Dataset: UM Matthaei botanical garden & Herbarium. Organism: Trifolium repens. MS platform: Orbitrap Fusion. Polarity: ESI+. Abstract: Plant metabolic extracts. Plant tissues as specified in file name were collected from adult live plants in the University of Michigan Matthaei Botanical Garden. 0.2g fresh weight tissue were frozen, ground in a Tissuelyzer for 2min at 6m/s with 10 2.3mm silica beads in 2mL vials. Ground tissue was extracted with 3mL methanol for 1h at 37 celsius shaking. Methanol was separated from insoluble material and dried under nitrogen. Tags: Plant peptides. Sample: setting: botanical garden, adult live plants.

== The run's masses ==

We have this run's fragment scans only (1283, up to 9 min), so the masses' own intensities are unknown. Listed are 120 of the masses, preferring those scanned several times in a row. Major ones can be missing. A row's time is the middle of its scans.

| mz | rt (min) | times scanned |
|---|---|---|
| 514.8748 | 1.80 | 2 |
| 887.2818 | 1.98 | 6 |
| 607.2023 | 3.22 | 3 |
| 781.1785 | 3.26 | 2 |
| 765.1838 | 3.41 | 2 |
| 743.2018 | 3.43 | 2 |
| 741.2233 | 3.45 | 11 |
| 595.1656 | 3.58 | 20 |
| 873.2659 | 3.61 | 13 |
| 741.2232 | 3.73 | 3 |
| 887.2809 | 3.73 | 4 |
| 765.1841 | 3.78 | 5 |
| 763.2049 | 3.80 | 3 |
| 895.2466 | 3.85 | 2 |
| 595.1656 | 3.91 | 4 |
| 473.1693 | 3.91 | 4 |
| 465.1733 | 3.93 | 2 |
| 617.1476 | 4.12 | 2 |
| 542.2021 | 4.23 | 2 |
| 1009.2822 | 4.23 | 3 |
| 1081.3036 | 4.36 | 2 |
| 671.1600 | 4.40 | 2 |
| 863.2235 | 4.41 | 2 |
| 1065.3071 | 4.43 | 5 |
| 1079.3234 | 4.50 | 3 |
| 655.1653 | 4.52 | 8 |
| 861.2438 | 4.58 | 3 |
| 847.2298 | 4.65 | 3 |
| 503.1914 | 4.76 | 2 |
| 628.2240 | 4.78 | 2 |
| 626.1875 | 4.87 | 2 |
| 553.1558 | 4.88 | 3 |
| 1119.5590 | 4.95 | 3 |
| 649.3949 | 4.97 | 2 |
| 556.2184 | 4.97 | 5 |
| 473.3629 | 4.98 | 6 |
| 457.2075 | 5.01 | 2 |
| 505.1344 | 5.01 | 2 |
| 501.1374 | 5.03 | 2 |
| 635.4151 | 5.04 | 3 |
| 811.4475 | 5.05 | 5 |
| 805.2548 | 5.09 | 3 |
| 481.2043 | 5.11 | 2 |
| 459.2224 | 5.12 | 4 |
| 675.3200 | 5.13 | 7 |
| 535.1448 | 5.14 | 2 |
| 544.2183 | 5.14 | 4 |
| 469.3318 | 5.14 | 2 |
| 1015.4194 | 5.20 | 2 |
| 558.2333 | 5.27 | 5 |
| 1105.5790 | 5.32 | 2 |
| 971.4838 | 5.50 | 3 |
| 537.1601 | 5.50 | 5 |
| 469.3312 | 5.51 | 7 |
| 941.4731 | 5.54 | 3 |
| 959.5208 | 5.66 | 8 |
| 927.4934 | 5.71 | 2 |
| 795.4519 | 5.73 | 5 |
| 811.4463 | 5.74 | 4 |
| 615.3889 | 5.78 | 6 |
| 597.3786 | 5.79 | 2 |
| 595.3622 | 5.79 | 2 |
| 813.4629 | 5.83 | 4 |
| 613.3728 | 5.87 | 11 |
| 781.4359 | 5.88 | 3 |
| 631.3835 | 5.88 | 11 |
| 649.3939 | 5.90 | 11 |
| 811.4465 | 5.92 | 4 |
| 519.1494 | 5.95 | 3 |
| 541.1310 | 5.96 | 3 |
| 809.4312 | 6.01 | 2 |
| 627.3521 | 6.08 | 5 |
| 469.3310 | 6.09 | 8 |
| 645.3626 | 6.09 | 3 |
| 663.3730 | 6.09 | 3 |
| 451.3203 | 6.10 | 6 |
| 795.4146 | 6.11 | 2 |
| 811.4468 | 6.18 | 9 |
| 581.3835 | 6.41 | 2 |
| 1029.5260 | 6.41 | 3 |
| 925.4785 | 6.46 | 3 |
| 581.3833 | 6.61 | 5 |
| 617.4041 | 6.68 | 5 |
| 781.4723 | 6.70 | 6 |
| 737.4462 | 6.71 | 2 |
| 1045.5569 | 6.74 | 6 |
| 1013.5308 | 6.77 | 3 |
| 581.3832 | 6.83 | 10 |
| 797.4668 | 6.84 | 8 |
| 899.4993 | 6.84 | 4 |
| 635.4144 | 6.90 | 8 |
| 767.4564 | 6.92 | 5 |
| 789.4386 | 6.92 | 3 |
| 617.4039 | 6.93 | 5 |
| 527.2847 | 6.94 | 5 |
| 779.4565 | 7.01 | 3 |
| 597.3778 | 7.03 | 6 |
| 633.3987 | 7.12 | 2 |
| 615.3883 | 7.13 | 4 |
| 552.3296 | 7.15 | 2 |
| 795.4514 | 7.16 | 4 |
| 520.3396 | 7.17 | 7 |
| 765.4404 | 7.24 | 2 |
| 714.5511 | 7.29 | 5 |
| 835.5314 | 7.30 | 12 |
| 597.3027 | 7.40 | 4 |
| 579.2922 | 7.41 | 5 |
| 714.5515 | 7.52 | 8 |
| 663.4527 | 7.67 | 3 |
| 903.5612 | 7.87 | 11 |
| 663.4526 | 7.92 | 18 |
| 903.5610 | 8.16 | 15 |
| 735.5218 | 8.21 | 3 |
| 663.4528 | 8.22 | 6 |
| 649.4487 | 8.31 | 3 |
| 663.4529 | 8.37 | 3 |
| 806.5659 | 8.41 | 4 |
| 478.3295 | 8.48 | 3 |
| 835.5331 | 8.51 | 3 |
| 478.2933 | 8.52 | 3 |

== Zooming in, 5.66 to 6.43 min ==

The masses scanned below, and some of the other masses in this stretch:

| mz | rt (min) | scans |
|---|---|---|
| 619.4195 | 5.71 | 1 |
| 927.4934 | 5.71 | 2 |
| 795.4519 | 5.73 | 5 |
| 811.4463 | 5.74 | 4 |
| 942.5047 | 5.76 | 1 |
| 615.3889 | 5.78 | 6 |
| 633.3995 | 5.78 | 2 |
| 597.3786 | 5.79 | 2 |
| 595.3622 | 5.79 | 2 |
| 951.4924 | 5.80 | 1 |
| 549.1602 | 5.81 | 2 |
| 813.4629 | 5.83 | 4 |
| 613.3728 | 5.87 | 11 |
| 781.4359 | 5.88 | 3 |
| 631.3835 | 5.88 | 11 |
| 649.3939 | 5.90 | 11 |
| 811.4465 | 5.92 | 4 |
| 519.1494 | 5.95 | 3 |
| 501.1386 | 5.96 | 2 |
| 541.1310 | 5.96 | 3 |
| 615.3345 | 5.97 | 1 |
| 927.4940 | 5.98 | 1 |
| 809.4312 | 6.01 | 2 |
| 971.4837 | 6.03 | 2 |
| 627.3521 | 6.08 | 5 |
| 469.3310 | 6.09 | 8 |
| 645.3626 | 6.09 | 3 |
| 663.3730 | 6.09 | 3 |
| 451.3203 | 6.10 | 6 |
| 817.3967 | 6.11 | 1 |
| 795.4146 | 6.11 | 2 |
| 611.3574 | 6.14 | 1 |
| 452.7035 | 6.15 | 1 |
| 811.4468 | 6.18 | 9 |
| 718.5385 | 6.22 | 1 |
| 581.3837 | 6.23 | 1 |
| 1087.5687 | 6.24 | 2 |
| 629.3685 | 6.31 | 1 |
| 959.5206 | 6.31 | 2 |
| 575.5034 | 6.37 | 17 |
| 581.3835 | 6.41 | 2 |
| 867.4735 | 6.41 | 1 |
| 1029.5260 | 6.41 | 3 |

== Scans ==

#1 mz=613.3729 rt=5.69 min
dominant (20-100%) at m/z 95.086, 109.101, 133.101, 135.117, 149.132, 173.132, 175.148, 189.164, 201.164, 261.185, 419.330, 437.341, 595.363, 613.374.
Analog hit: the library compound | CC(=O)OCC1(C)C(OC(C)=O)CCC2(C)CC3CCC4C(=CC(=O)C5C(C)(C)C(OC(C)=O)CCC45C)CC3(C)CC21 | [M+H]+ | delta +13.9793 | +O -H2. 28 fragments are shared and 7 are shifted. Ion C36H53O8+, neutral C36H52O8. Probably CH2 oxidized to a carbonyl; the site is not known. Treat the relationship as a lead only.
Peak assignments: m/z 95.086 C7H11+; m/z 109.101 C8H13+; m/z 133.101 C10H13+; m/z 135.117 C10H15+; m/z 149.132 C11H17+; m/z 173.132 C13H17+; m/z 175.148 C13H19+; m/z 189.164 C14H21+; m/z 201.164 C15H21+; m/z 261.185 C17H25O2+; m/z 419.330 C30H43O+; m/z 437.341 C30H45O2+; m/z 595.363 C36H51O7+ loss of H2O; m/z 613.374 C36H53O8+ (precursor)

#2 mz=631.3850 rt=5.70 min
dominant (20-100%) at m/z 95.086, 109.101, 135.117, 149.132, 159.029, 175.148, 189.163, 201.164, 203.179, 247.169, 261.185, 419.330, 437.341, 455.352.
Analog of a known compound (CC(=O)OCC1(C)C(OC(C)=O)CCC2(C)CC3CCC4=C(CC(=O)C5C4(C)CCC(OC(C)=O)C5(C)C)CC3(C)CC21); mass difference +31.9898, +O2. (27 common, 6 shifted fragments) Ion C36H55O9+, neutral C36H54O9. Treat the relationship as a lead only.
Peak assignments: m/z 95.086 C7H11+; m/z 109.101 C8H13+; m/z 135.117 C10H15+; m/z 149.132 C11H17+; m/z 175.148 C13H19+; m/z 189.163 C14H21+; m/z 201.164 C15H21+; m/z 203.179 C15H23+; m/z 247.169 C16H23O2+; m/z 261.185 C17H25O2+; m/z 437.341 C30H45O2+; m/z 455.352 C30H47O3+

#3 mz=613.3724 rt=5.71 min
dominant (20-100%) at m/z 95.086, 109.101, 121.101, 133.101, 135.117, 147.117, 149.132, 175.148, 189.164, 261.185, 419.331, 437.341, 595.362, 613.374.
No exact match. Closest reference: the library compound, CC(=O)OCC1(C)C(OC(C)=O)CCC2(C)CC3CCC4C(=CC(=O)C5C(C)(C)C(OC(C)=O)CCC45C)CC3(C)CC21 ([M+H]+ 599.3942), shifted by +13.9793 (+O -H2). (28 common, 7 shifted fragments) That gives C36H52O8 ([M+H]+). Likely change: CH2 oxidized to a carbonyl. The formula is firmer than the structure.
Peak assignments: m/z 95.086 C7H11+; m/z 109.101 C8H13+; m/z 121.101 C9H13+; m/z 133.101 C10H13+; m/z 135.117 C10H15+; m/z 147.117 C11H15+; m/z 149.132 C11H17+; m/z 175.148 C13H19+; m/z 189.164 C14H21+; m/z 261.185 C17H25O2+; m/z 419.331 C30H43O+; m/z 437.341 C30H45O2+; m/z 595.362 C36H51O7+ loss of H2O; m/z 613.374 C36H53O8+ (precursor)

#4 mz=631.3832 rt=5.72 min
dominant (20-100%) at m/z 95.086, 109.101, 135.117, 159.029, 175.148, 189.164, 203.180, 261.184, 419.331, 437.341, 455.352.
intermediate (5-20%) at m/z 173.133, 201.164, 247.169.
Composition C36H55O9+; not identified further.
Peak assignments: m/z 95.086 C7H11+; m/z 109.101 C8H13+; m/z 135.117 C10H15+; m/z 159.029 C6H7O5+; m/z 173.133 C13H17+; m/z 175.148 C13H19+; m/z 189.164 C14H21+; m/z 201.164 C15H21+; m/z 203.180 C15H23+; m/z 247.169 C16H23O2+; m/z 261.184 C17H25O2+; m/z 419.331 C30H43O+; m/z 437.341 C30H45O2+; m/z 455.352 C30H47O3+

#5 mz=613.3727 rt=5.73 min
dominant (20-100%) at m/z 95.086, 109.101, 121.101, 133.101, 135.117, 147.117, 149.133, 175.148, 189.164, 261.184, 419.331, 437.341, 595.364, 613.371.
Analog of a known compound (CC(=O)OCC1(C)C(OC(C)=O)CCC2(C)CC3CCC4C(=CC(=O)C5C(C)(C)C(OC(C)=O)CCC45C)CC3(C)CC21); mass difference +13.9793, +O -H2. (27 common, 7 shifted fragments) Formula C36H52O8, [M+H]+. Reads as CH2 oxidized to a carbonyl. The link is tentative.
Peak assignments: m/z 95.086 C7H11+; m/z 109.101 C8H13+; m/z 121.101 C9H13+; m/z 133.101 C10H13+; m/z 135.117 C10H15+; m/z 147.117 C11H15+; m/z 149.133 C11H17+; m/z 175.148 C13H19+; m/z 189.164 C14H21+; m/z 261.184 C17H25O2+; m/z 419.331 C30H43O+; m/z 437.341 C30H45O2+; m/z 595.364 C36H51O7+ loss of H2O; m/z 613.371 C36H53O8+ (precursor)

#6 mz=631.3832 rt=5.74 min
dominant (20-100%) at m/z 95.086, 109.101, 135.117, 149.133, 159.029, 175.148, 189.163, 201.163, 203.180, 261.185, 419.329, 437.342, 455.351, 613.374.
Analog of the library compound (CC(=O)OCC1(C)C(OC(C)=O)CCC2(C)CC3CCC4C(=CC(=O)C5C(C)(C)C(OC(C)=O)CCC45C)CC3(C)CC21); mass difference +31.9898, +O2. 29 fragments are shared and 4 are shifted. Ion C36H55O9+, neutral C36H54O9. The scaffold is a hypothesis.
Peak assignments: m/z 95.086 C7H11+; m/z 109.101 C8H13+; m/z 135.117 C10H15+; m/z 149.133 C11H17+; m/z 175.148 C13H19+; m/z 189.163 C14H21+; m/z 201.163 C15H21+; m/z 203.180 C15H23+; m/z 261.185 C17H25O2+; m/z 437.342 C30H45O2+; m/z 455.351 C30H47O3+; m/z 613.374 C36H53O8+ loss of H2O

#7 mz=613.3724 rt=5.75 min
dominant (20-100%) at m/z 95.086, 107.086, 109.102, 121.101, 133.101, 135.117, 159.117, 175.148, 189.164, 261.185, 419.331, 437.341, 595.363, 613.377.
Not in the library, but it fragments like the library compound (CC(=O)OCC1(C)C(OC(C)=O)CCC2(C)CC3CCC4C(=CC(=O)C5C(C)(C)C(OC(C)=O)CCC45C)CC3(C)CC21) offset by +13.9793 = +O -H2. 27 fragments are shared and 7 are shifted. Likely C36H52O8, observed as [M+H]+. Likely change: CH2 oxidized to a carbonyl. The formula is firmer than the structure.
Peak assignments: m/z 95.086 C7H11+; m/z 107.086 C8H11+; m/z 109.102 C8H13+; m/z 121.101 C9H13+; m/z 133.101 C10H13+; m/z 135.117 C10H15+; m/z 159.117 C12H15+; m/z 175.148 C13H19+; m/z 189.164 C14H21+; m/z 261.185 C17H25O2+; m/z 419.331 C30H43O+; m/z 437.341 C30H45O2+; m/z 595.363 C36H51O7+ loss of H2O; m/z 613.377 C36H53O8+ (precursor)

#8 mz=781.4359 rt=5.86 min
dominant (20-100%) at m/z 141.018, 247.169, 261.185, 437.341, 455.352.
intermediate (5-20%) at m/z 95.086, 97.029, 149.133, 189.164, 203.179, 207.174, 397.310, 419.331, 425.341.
Ion C41H65O14+, likely [M+H]+ of C41H64O14; structure open.
Peak assignments: m/z 95.086 C7H11+; m/z 97.029 C5H5O2+; m/z 141.018 C6H5O4+; m/z 149.133 C11H17+; m/z 189.164 C14H21+; m/z 203.179 C15H23+; m/z 207.174 C14H23O+; m/z 247.169 C16H23O2+; m/z 261.185 C17H25O2+; m/z 397.310 C27H41O2+; m/z 419.331 C30H43O+; m/z 425.341 C29H45O2+; m/z 437.341 C30H45O2+; m/z 455.352 C30H47O3+

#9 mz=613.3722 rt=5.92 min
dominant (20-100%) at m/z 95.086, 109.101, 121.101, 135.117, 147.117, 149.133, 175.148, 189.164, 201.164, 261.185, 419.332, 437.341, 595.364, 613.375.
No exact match. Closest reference: a known compound, CC(=O)OCC1(C)C(OC(C)=O)CCC2(C)CC3CCC4C(=CC(=O)C5C(C)(C)C(OC(C)=O)CCC45C)CC3(C)CC21 ([M+H]+ 599.3942), shifted by +13.9793 (+O -H2). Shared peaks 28, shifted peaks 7. Likely C36H52O8, observed as [M+H]+. Reads as CH2 oxidized to a carbonyl. The link is tentative.
Peak assignments: m/z 95.086 C7H11+; m/z 109.101 C8H13+; m/z 121.101 C9H13+; m/z 135.117 C10H15+; m/z 147.117 C11H15+; m/z 149.133 C11H17+; m/z 175.148 C13H19+; m/z 189.164 C14H21+; m/z 201.164 C15H21+; m/z 261.185 C17H25O2+; m/z 419.332 C30H43O+; m/z 437.341 C30H45O2+; m/z 595.364 C36H51O7+ loss of H2O; m/z 613.375 C36H53O8+ (precursor)

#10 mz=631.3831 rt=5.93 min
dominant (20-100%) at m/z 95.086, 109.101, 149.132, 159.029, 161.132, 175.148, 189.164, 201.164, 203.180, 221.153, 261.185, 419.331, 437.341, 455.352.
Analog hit: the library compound | CC(=O)OCC1(C)C(OC(C)=O)CCC2(C)CC3CCC4=C(CC(=O)C5C4(C)CCC(OC(C)=O)C5(C)C)CC3(C)CC21 | [M+H]+ | delta +31.9898 | +O2. (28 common, 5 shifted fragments) Formula C36H54O9, [M+H]+. The scaffold is a hypothesis.
Peak assignments: m/z 95.086 C7H11+; m/z 109.101 C8H13+; m/z 149.132 C11H17+; m/z 161.132 C12H17+; m/z 175.148 C13H19+; m/z 189.164 C14H21+; m/z 201.164 C15H21+; m/z 203.180 C15H23+; m/z 221.153 C14H21O2+; m/z 261.185 C17H25O2+; m/z 437.341 C30H45O2+; m/z 455.352 C30H47O3+

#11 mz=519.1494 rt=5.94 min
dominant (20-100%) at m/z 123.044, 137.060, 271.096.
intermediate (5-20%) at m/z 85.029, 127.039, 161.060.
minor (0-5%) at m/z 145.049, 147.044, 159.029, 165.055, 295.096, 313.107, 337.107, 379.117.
Tentatively 6'-Malonyl-3-Glu Medicarpin (NMR), COc1ccc2c(c1)OC1c3ccc(OC4OC(COC(=O)CC(=O)O)C(O)C(O)C4O)cc3OCC21 or a related isomer (C25H26O12, [M+H]+). Likely class: Isoflavonoids.
Peak assignments: m/z 85.029 C4H5O2+; m/z 123.044 C7H7O2+; m/z 127.039 C6H7O3+; m/z 137.060 C8H9O2+; m/z 161.060 C10H9O2+; m/z 165.055 C9H9O3+; m/z 271.096 C16H15O4+; m/z 295.096 C18H15O4+; m/z 313.107 C18H17O5+

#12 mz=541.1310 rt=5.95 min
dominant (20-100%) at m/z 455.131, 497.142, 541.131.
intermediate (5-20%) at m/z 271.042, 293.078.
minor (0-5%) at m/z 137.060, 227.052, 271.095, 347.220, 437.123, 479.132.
Appears at about the same time as scan 11, and the two masses fit one molecule, C25H26O12, as [M+H]+ there and [M+Na]+ here. [M+Na]+ of C25H26O12; probably 6'-Malonyl-3-Glu Medicarpin (NMR), COc1ccc2c(c1)OC1c3ccc(OC4OC(COC(=O)CC(=O)O)C(O)C(O)C4O)cc3OCC21 or a near isomer. Likely class: Isoflavonoids.
Peak assignments: m/z 227.052 C8H12NaO6+; m/z 271.042 C9H12NaO8+; m/z 293.078 C16H14NaO4+; m/z 455.131 C22H24NaO9+ loss of C3H2O3; m/z 497.142 C24H26NaO10+ loss of CO2; m/z 541.131 C25H26NaO12+ (precursor)
Ranked candidates for C25H26O12 [M+Na]+: 6'-Malonyl-3-Glu Medicarpin (NMR), COc1ccc2c(c1)OC1c3ccc(OC4OC(COC(=O)CC(=O)O)C(O)C(O)C4O)cc3OCC21 (0.47); COc1ccc2c(c1)OCC1c3ccc(OC4OC(COC(=O)CC(=O)O)C(O)C(O)C4O)cc3OC21 (in silico) (0.04); none of these (0.49)

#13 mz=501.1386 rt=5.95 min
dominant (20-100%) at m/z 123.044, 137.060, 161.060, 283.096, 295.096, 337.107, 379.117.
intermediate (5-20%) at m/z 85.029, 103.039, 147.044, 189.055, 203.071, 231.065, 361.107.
Appears at about the same time as scan 11, and the two masses fit one molecule, C25H26O12, as [M+H]+ there and [M+H-H2O]+ here. So this ion is probably C25H25O11+.
Peak assignments: m/z 85.029 C4H5O2+; m/z 103.039 C4H7O3+; m/z 123.044 C7H7O2+; m/z 137.060 C8H9O2+; m/z 147.044 C9H7O2+; m/z 161.060 C10H9O2+; m/z 189.055 C11H9O3+; m/z 203.071 C12H11O3+; m/z 231.065 C13H11O4+; m/z 283.096 C17H15O4+; m/z 295.096 C18H15O4+; m/z 337.107 C20H17O5+; m/z 361.107 C22H17O5+; m/z 379.117 C22H19O6+

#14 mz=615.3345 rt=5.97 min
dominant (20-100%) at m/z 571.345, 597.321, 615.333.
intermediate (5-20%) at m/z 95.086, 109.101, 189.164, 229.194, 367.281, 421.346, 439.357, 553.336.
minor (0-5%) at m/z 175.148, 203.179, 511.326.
Ion C29H52NaO12+, likely [M+Na]+ of C29H52O12; structure open. This scan alone may not settle the call.
Peak assignments: m/z 95.086 C7H11+; m/z 109.101 C8H13+; m/z 175.148 C13H19+; m/z 189.164 C14H21+; m/z 203.179 C15H23+; m/z 229.194 C17H25+; m/z 367.281 C20H40NaO4+; m/z 553.336 C28H50NaO9+ loss of CH2O3; m/z 571.345 C28H52NaO10+ loss of CO2; m/z 615.333 C29H52NaO12+ (precursor)

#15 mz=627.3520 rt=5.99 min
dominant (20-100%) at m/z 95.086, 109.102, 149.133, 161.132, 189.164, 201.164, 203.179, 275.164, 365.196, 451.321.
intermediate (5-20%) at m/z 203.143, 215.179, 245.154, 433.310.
Composition C36H51O9+; not identified further.
Peak assignments: m/z 95.086 C7H11+; m/z 109.102 C8H13+; m/z 149.133 C11H17+; m/z 161.132 C12H17+; m/z 189.164 C14H21+; m/z 201.164 C15H21+; m/z 203.143 C14H19O+; m/z 203.179 C15H23+; m/z 215.179 C16H23+; m/z 245.154 C16H21O2+; m/z 275.164 C17H23O3+; m/z 365.196 C20H29O6+; m/z 433.310 C30H41O2+; m/z 451.321 C30H43O3+

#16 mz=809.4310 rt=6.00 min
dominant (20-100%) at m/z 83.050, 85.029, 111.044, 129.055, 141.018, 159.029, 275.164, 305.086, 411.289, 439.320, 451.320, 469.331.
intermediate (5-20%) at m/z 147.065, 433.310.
Ion C42H65O15+, likely [M+H]+ of C42H64O15; structure open.
Peak assignments: m/z 83.050 C5H7O+; m/z 85.029 C4H5O2+; m/z 111.044 C6H7O2+; m/z 129.055 C6H9O3+; m/z 141.018 C6H5O4+; m/z 147.065 C6H11O4+; m/z 159.029 C6H7O5+; m/z 275.164 C17H23O3+; m/z 305.086 C12H17O9+; m/z 411.289 C27H39O3+; m/z 433.310 C30H41O2+; m/z 439.320 C29H43O3+; m/z 451.320 C30H43O3+; m/z 469.331 C30H45O4+

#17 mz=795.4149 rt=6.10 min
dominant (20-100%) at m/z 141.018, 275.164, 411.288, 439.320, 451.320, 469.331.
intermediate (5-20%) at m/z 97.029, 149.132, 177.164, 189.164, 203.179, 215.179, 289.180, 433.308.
Ion C41H63O15+, likely [M+H]+ of C41H62O15; structure open.
Peak assignments: m/z 97.029 C5H5O2+; m/z 141.018 C6H5O4+; m/z 149.132 C11H17+; m/z 177.164 C13H21+; m/z 189.164 C14H21+; m/z 203.179 C15H23+; m/z 215.179 C16H23+; m/z 275.164 C17H23O3+; m/z 289.180 C18H25O3+; m/z 411.288 C27H39O3+; m/z 433.308 C30H41O2+; m/z 439.320 C29H43O3+; m/z 451.320 C30H43O3+; m/z 469.331 C30H45O4+
Ranked candidates for C41H62O15 [M+H]+: Cloversaponin V, CC1(C(=O)O)CC(=O)C2(C)CCC3(C)C(=CCC4C5(C)CCC(OC6OC(C(=O)O)C(O)C(O)C6OC6OCC(O)C(O)C6O)C(C)(CO)C5CCC43C)C2C1 (0.19); none of these (0.81)

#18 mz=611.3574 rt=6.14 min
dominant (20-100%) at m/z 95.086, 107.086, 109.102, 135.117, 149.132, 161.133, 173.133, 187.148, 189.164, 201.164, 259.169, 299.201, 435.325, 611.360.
Composition C36H51O8+; not identified further.
Peak assignments: m/z 95.086 C7H11+; m/z 107.086 C8H11+; m/z 109.102 C8H13+; m/z 135.117 C10H15+; m/z 149.132 C11H17+; m/z 161.133 C12H17+; m/z 173.133 C13H17+; m/z 187.148 C14H19+; m/z 189.164 C14H21+; m/z 201.164 C15H21+; m/z 259.169 C17H23O2+; m/z 299.201 C20H27O2+; m/z 435.325 C30H43O2+; m/z 611.360 C36H51O8+ (precursor)

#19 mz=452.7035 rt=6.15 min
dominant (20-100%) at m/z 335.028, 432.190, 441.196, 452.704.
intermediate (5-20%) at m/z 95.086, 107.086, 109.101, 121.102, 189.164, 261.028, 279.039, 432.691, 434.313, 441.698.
Small ions: 121.102 C9H13+, 109.101 C8H13+, 107.086 C8H11+, 95.086 C7H11+. No confident formula. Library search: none.

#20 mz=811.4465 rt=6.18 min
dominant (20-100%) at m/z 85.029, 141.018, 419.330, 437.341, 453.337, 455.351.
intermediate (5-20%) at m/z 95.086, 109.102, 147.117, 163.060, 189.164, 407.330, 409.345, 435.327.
Ion C42H67O15+, likely [M+H]+ of C42H66O15; structure open.
Peak assignments: m/z 85.029 C4H5O2+; m/z 95.086 C7H11+; m/z 109.102 C8H13+; m/z 141.018 C6H5O4+; m/z 147.117 C11H15+; m/z 163.060 C6H11O5+; m/z 189.164 C14H21+; m/z 407.330 C29H43O+; m/z 419.330 C30H43O+; m/z 435.327 C30H43O2+; m/z 437.341 C30H45O2+; m/z 453.337 C30H45O3+; m/z 455.351 C30H47O3+

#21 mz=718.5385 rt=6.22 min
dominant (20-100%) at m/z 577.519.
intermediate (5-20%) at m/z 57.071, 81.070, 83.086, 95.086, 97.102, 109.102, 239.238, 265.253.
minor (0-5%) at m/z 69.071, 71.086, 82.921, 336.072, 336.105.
PE 34:1, C39H76NO8P, [M+H]+; phosphatidylethanolamine by its class-specific fragments.
Peak assignments: m/z 57.071 C4H9+; m/z 69.071 C5H9+; m/z 71.086 C5H11+; m/z 81.070 C6H9+; m/z 83.086 C6H11+; m/z 95.086 C7H11+; m/z 97.102 C7H13+; m/z 109.102 C8H13+; m/z 239.238 C16H31O+; m/z 265.253 C18H33O+; m/z 577.519 C37H69O4+

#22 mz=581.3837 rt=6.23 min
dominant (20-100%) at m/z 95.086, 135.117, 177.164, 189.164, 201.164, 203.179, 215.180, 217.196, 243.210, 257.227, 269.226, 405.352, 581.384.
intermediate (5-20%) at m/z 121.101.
Tentative composition C36H53O6+.
Peak assignments: m/z 95.086 C7H11+; m/z 121.101 C9H13+; m/z 135.117 C10H15+; m/z 177.164 C13H21+; m/z 189.164 C14H21+; m/z 201.164 C15H21+; m/z 203.179 C15H23+; m/z 215.180 C16H23+; m/z 217.196 C16H25+; m/z 243.210 C18H27+; m/z 257.227 C19H29+; m/z 269.226 C20H29+; m/z 405.352 C30H45+; m/z 581.384 C36H53O6+ (precursor)

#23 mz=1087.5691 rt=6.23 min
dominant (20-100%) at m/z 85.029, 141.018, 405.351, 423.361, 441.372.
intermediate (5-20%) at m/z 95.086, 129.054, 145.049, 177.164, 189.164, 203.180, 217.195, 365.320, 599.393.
Ion C54H87O22+, likely [M+H-H2O]+ of C54H88O23; structure open.
Peak assignments: m/z 85.029 C4H5O2+; m/z 95.086 C7H11+; m/z 129.054 C6H9O3+; m/z 141.018 C6H5O4+; m/z 145.049 C6H9O4+; m/z 177.164 C13H21+; m/z 189.164 C14H21+; m/z 203.180 C15H23+; m/z 217.195 C16H25+; m/z 365.320 C27H41+; m/z 405.351 C30H45+; m/z 423.361 C30H47O+; m/z 441.372 C30H49O2+; m/z 599.393 C36H55O7+
Ranked candidates for C54H88O23 [M+H-H2O]+: Primulic acid, CC1OC(OC2C(OC3CCC4(C)C(CCC5(C)C4CC=C4C6CC(C)(C)CCC6(CO)C(O)CC45C)C3(C)C)OC(C(=O)O)C(OC3OC(COC4OC(CO)C(O)C(O)C4O)C(O)C(O)C3O)C2O)C(O)C(O)C1O (0.20); none of these (0.80)

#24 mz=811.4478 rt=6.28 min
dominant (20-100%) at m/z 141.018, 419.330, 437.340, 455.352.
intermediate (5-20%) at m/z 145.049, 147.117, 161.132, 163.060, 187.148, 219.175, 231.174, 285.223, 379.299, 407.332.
Ion C42H67O15+, likely [M+H]+ of C42H66O15; structure open.
Peak assignments: m/z 141.018 C6H5O4+; m/z 145.049 C6H9O4+; m/z 147.117 C11H15+; m/z 161.132 C12H17+; m/z 163.060 C6H11O5+; m/z 187.148 C14H19+; m/z 219.175 C15H23O+; m/z 231.174 C16H23O+; m/z 285.223 C20H29O+; m/z 379.299 C27H39O+; m/z 407.332 C29H43O+; m/z 419.330 C30H43O+; m/z 437.340 C30H45O2+; m/z 455.352 C30H47O3+
Ranked candidates for C42H66O15 [M+H]+: Azukisaponin III, CC1(C(=O)O)CCC2(C)CCC3(C)C(=CCC4C5(C)CCC(OC6OC(C(=O)O)C(O)C(O)C6OC6OC(CO)C(O)C(O)C6O)C(C)(CO)C5CCC43C)C2C1 (0.12); none of these (0.88)

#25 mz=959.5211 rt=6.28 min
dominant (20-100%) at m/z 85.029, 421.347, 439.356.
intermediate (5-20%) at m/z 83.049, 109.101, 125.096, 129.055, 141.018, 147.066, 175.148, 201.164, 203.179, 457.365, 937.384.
Ion C48H79O19+, likely [M+H]+ of C48H78O19; structure open.
Peak assignments: m/z 83.049 C5H7O+; m/z 85.029 C4H5O2+; m/z 109.101 C8H13+; m/z 125.096 C8H13O+; m/z 129.055 C6H9O3+; m/z 141.018 C6H5O4+; m/z 147.066 C6H11O4+; m/z 175.148 C13H19+; m/z 201.164 C15H21+; m/z 203.179 C15H23+; m/z 421.347 C30H45O+; m/z 439.356 C30H47O2+
Ranked candidates for C48H78O19 [M+H]+: CC1OC(OC2C(OC3C(OC4CCC5(C)C(CCC6(C)C5CC=C5C7CC(C)(CO)CC(O)C7(C)CCC56C)C4(C)CO)OC(C(=O)O)C(O)C3O)OC(CO)C(O)C2O)C(O)C(O)C1O (0.07); soyasaponin A3, CC1OC(OC2C(OC3C(OC4CCC5(C)C(CCC6(C)C5CC=C5C7CC(C)(C)C(O)C(O)C7(C)CCC56C)C4(C)CO)OC(C(=O)O)C(O)C3O)OC(CO)C(O)C2O)C(O)C(O)C1O (0.04); none of these (0.89)

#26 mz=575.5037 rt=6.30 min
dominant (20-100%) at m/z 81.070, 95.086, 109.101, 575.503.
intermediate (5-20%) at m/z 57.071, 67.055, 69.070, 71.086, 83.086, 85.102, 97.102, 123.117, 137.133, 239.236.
Ion C37H67O4+, likely [M+H-H2O]+ of C37H68O5; structure open.
Peak assignments: m/z 57.071 C4H9+; m/z 67.055 C5H7+; m/z 69.070 C5H9+; m/z 71.086 C5H11+; m/z 81.070 C6H9+; m/z 83.086 C6H11+; m/z 85.102 C6H13+; m/z 95.086 C7H11+; m/z 97.102 C7H13+; m/z 109.101 C8H13+; m/z 123.117 C9H15+; m/z 137.133 C10H17+; m/z 239.236 C16H31O+; m/z 575.503 C37H67O4+ (precursor)

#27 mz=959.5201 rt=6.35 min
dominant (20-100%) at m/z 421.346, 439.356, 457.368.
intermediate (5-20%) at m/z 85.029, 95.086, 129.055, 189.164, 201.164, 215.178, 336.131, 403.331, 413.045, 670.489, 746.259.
Ion C48H79O19+, likely [M+H]+ of C48H78O19; structure open.
Peak assignments: m/z 85.029 C4H5O2+; m/z 95.086 C7H11+; m/z 129.055 C6H9O3+; m/z 189.164 C14H21+; m/z 201.164 C15H21+; m/z 421.346 C30H45O+; m/z 439.356 C30H47O2+; m/z 457.368 C30H49O3+

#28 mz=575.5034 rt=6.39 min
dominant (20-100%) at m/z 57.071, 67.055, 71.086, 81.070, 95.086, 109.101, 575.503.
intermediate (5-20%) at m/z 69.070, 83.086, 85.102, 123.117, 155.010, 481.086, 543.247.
Tentative composition C37H67O4+.
Peak assignments: m/z 57.071 C4H9+; m/z 67.055 C5H7+; m/z 69.070 C5H9+; m/z 71.086 C5H11+; m/z 81.070 C6H9+; m/z 83.086 C6H11+; m/z 85.102 C6H13+; m/z 95.086 C7H11+; m/z 109.101 C8H13+; m/z 123.117 C9H15+; m/z 575.503 C37H67O4+ (precursor)

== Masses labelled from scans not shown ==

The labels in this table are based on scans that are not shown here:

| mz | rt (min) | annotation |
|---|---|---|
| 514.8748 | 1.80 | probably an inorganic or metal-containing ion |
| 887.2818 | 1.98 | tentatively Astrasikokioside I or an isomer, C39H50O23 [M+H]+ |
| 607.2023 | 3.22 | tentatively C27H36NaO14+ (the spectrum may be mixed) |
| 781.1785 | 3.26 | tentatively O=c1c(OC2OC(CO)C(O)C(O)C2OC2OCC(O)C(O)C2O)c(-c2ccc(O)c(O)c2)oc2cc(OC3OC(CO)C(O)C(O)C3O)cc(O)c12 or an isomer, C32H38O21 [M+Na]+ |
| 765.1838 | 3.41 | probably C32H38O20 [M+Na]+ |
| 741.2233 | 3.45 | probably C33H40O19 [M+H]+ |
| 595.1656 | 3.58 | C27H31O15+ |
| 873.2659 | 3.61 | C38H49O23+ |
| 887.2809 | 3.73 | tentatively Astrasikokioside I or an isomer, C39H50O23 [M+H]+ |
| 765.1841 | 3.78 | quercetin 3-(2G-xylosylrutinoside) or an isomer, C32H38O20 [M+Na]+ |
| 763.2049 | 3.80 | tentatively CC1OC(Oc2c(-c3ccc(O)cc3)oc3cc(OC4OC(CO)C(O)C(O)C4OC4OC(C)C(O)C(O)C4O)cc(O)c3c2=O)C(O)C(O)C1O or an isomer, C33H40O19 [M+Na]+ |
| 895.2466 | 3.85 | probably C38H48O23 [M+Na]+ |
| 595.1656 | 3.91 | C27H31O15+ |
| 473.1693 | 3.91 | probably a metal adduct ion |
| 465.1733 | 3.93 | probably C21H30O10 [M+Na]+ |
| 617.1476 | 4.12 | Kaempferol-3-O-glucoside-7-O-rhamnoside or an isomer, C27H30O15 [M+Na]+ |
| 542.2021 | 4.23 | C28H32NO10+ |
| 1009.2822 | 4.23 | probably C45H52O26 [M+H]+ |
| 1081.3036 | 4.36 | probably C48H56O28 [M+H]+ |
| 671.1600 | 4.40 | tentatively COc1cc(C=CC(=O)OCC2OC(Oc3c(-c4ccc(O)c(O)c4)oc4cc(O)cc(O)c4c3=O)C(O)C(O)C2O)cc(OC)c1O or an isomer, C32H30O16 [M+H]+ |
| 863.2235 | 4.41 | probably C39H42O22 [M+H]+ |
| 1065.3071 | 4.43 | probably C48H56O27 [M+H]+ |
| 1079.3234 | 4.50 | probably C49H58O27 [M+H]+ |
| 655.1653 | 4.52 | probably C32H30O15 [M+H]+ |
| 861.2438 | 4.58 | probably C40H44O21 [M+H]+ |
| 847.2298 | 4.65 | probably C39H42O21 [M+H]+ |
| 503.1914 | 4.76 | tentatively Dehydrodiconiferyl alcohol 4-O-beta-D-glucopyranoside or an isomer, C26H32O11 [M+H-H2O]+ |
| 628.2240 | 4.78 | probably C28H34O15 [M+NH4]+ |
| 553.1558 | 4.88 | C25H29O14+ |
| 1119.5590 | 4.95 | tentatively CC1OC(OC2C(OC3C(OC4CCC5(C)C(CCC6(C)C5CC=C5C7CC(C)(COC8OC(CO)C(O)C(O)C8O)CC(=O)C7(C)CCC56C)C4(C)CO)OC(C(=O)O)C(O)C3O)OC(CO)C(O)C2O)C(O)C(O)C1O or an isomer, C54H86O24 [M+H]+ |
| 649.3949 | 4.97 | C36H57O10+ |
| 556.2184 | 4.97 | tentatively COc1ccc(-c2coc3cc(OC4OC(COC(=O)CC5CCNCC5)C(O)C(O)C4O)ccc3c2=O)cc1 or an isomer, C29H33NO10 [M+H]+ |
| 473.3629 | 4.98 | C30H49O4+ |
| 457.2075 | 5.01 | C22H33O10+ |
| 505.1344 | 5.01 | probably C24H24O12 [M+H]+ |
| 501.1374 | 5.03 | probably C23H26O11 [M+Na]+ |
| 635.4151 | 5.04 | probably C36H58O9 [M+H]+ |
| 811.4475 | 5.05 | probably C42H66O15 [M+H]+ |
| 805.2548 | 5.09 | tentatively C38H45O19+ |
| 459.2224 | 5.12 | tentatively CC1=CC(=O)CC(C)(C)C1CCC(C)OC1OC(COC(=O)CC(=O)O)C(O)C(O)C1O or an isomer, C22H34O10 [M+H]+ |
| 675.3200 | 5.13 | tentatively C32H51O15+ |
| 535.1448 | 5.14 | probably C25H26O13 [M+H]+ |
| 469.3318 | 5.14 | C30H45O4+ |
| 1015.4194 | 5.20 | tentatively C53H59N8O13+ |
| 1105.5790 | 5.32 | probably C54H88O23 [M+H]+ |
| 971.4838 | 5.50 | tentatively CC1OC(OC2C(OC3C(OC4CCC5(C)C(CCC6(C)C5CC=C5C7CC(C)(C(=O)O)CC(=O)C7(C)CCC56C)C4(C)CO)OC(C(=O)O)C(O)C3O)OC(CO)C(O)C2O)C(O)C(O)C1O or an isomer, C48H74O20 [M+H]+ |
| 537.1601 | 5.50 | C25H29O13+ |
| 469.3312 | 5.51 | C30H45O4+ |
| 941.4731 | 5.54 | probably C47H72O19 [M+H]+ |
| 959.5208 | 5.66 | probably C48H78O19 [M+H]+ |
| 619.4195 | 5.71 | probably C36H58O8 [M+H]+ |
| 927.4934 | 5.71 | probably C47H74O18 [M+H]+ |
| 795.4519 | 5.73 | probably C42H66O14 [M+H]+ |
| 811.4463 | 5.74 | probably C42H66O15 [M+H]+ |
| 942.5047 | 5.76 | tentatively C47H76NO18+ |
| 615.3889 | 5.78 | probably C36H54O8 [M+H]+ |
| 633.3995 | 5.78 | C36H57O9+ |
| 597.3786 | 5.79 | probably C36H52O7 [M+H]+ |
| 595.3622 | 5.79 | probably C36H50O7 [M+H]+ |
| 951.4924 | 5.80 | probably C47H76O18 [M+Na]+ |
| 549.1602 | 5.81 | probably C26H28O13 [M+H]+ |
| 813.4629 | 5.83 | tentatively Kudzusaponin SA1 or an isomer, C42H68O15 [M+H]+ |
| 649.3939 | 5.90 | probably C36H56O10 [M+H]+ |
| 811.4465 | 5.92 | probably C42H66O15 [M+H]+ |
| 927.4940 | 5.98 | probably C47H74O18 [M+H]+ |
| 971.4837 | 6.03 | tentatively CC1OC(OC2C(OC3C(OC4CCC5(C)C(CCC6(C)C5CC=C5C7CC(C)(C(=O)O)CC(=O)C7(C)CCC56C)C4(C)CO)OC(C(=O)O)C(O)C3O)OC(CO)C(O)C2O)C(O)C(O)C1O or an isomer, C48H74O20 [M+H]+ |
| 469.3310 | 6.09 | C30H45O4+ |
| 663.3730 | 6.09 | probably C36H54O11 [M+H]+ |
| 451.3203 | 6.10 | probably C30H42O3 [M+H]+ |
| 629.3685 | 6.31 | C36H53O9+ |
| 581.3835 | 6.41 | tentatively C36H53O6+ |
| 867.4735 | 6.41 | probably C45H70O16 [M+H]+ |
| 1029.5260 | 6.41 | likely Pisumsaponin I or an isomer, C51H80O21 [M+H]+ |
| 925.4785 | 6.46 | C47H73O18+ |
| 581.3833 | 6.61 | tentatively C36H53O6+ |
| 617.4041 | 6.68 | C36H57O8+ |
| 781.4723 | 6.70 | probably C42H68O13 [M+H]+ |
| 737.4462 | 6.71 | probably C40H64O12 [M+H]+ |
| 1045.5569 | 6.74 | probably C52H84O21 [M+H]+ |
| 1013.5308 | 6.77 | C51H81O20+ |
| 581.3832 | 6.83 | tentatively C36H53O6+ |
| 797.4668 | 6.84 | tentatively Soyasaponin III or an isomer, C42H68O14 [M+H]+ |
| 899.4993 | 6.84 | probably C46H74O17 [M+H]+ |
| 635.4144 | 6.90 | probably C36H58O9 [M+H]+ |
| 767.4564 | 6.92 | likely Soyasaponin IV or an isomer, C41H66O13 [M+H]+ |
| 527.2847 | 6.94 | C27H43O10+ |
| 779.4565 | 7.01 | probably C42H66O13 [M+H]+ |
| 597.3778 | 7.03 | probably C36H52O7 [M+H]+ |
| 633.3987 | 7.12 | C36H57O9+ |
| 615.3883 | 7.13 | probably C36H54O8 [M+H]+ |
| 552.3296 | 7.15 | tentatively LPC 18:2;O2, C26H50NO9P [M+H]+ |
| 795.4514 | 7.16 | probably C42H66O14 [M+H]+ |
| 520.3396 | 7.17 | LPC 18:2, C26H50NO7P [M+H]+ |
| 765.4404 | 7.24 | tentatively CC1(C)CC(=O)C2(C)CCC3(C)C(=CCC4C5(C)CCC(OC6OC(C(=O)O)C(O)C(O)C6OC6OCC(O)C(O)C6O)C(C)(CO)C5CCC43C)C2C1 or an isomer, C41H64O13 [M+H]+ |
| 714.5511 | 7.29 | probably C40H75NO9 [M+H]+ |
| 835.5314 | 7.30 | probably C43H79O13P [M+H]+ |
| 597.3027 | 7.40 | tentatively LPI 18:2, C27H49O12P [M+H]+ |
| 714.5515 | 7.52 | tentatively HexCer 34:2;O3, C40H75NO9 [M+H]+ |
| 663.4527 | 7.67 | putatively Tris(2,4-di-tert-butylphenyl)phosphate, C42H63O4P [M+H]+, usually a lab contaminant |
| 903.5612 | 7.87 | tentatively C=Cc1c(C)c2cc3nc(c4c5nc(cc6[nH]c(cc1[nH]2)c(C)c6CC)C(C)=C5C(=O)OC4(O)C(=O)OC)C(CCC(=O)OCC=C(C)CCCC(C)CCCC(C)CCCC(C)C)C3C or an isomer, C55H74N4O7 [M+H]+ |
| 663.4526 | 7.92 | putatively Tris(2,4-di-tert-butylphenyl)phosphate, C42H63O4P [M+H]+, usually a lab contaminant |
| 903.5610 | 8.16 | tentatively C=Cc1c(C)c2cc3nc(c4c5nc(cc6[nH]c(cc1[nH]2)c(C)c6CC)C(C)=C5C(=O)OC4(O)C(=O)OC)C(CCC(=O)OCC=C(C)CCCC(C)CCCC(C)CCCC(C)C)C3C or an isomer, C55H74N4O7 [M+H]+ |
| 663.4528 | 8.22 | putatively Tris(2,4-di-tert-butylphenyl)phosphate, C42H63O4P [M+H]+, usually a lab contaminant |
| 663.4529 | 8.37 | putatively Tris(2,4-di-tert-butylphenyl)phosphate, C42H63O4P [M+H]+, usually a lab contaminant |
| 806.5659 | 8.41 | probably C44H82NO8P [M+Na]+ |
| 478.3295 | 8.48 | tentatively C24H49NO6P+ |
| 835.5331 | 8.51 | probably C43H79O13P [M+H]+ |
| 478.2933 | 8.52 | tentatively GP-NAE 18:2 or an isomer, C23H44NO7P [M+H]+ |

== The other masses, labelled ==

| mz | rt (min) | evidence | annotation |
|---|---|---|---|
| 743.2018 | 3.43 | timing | probably [M+H]+ of the molecule that gives 765.1838 (C32H38O20) |
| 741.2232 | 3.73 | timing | probably [M+H]+ of the molecule that gives 763.2049 (C33H40O19) |
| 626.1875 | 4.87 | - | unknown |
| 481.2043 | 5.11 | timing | probably [M+Na]+ of the molecule that gives 459.2224 (C22H34O10) |
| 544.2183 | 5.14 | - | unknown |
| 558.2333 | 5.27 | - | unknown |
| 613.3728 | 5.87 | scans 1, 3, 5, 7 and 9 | probably C36H52O8 [M+H]+ |
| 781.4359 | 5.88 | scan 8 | probably C41H64O14 [M+H]+ |
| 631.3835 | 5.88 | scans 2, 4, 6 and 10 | probably C36H54O9 [M+H]+ |
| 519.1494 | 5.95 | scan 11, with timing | probably [M+H]+ of the molecule that gives 541.1310 (likely 6'-Malonyl-3-Glu Medicarpin (NMR) or an isomer) |
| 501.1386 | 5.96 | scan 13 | C25H25O11+ |
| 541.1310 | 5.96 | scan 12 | likely 6'-Malonyl-3-Glu Medicarpin (NMR) or an isomer, C25H26O12 [M+Na]+ |
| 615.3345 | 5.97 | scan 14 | probably C29H52O12 [M+Na]+ |
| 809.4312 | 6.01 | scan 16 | probably C42H64O15 [M+H]+ |
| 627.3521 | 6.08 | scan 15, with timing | probably [M+H-2H2O]+ of the molecule that gives 663.3730 (C36H54O11) |
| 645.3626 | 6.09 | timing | probably [M+H-H2O]+ of the molecule that gives 663.3730 (C36H54O11) |
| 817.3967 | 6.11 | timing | probably [M+Na]+ of the molecule that gives 795.4146 (C41H62O15) |
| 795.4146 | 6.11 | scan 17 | probably C41H62O15 [M+H]+ |
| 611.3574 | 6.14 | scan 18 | C36H51O8+ |
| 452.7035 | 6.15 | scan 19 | unknown |
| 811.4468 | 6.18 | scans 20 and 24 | probably C42H66O15 [M+H]+ |
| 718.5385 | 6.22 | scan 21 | PE 34:1, C39H76NO8P [M+H]+ |
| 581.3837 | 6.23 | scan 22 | tentatively C36H53O6+ |
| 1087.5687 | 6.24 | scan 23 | probably C54H88O23 [M+H-H2O]+ |
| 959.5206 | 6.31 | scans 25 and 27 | probably C48H78O19 [M+H]+ |
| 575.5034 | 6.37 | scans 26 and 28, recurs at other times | probably C37H68O5 [M+H-H2O]+ (perhaps background, or a peak's tail) |
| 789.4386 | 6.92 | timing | probably [M+Na]+ of the molecule that gives 767.4564 (likely Soyasaponin IV or an isomer) |
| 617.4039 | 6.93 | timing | probably [M+H-H2O]+ of the molecule that gives 635.4144 (C36H58O9) |
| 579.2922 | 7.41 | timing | probably [M+H-H2O]+ of the molecule that gives 597.3027 (tentatively LPI 18:2) |
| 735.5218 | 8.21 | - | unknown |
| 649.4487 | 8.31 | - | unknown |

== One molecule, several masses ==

- At 3.41 min, 2 masses probably come from one molecule, C32H38O20: 765.1838 [M+Na]+ and 743.2018 [M+H]+.
- At 3.80 min, 2 masses probably come from one molecule, tentatively CC1OC(Oc2c(-c3ccc(O)cc3)oc3cc(OC4OC(CO)C(O)C(O)C4OC4OC(C)C(O)C(O)C4O)cc(O)c3c2=O)C(O)C(O)C1O or an isomer (C33H40O19): 763.2049 [M+Na]+ and 741.2232 [M+H]+.
- At 5.12 min, 2 masses probably come from one molecule, tentatively CC1=CC(=O)CC(C)(C)C1CCC(C)OC1OC(COC(=O)CC(=O)O)C(O)C(O)C1O or an isomer (C22H34O10): 459.2224 [M+H]+ and 481.2043 [M+Na]+.
- At 5.96 min, 2 masses probably come from one molecule, likely 6'-Malonyl-3-Glu Medicarpin (NMR) or an isomer (C25H26O12): 541.1310 [M+Na]+ and 519.1494 [M+H]+.
- At 6.09 min, 3 masses probably come from one molecule, C36H54O11: 663.3730 [M+H]+, 645.3626 [M+H-H2O]+ and 627.3521 [M+H-2H2O]+.
- At 6.11 min, 2 masses probably come from one molecule, C41H62O15: 795.4146 [M+H]+ and 817.3967 [M+Na]+.
- At 6.90 min, 2 masses probably come from one molecule, C36H58O9: 635.4144 [M+H]+ and 617.4039 [M+H-H2O]+.
- At 6.92 min, 2 masses probably come from one molecule, likely Soyasaponin IV or an isomer (C41H66O13): 767.4564 [M+H]+ and 789.4386 [M+Na]+.
- At 7.40 min, 2 masses probably come from one molecule, tentatively LPI 18:2 (C27H49O12P): 597.3027 [M+H]+ and 579.2922 [M+H-H2O]+.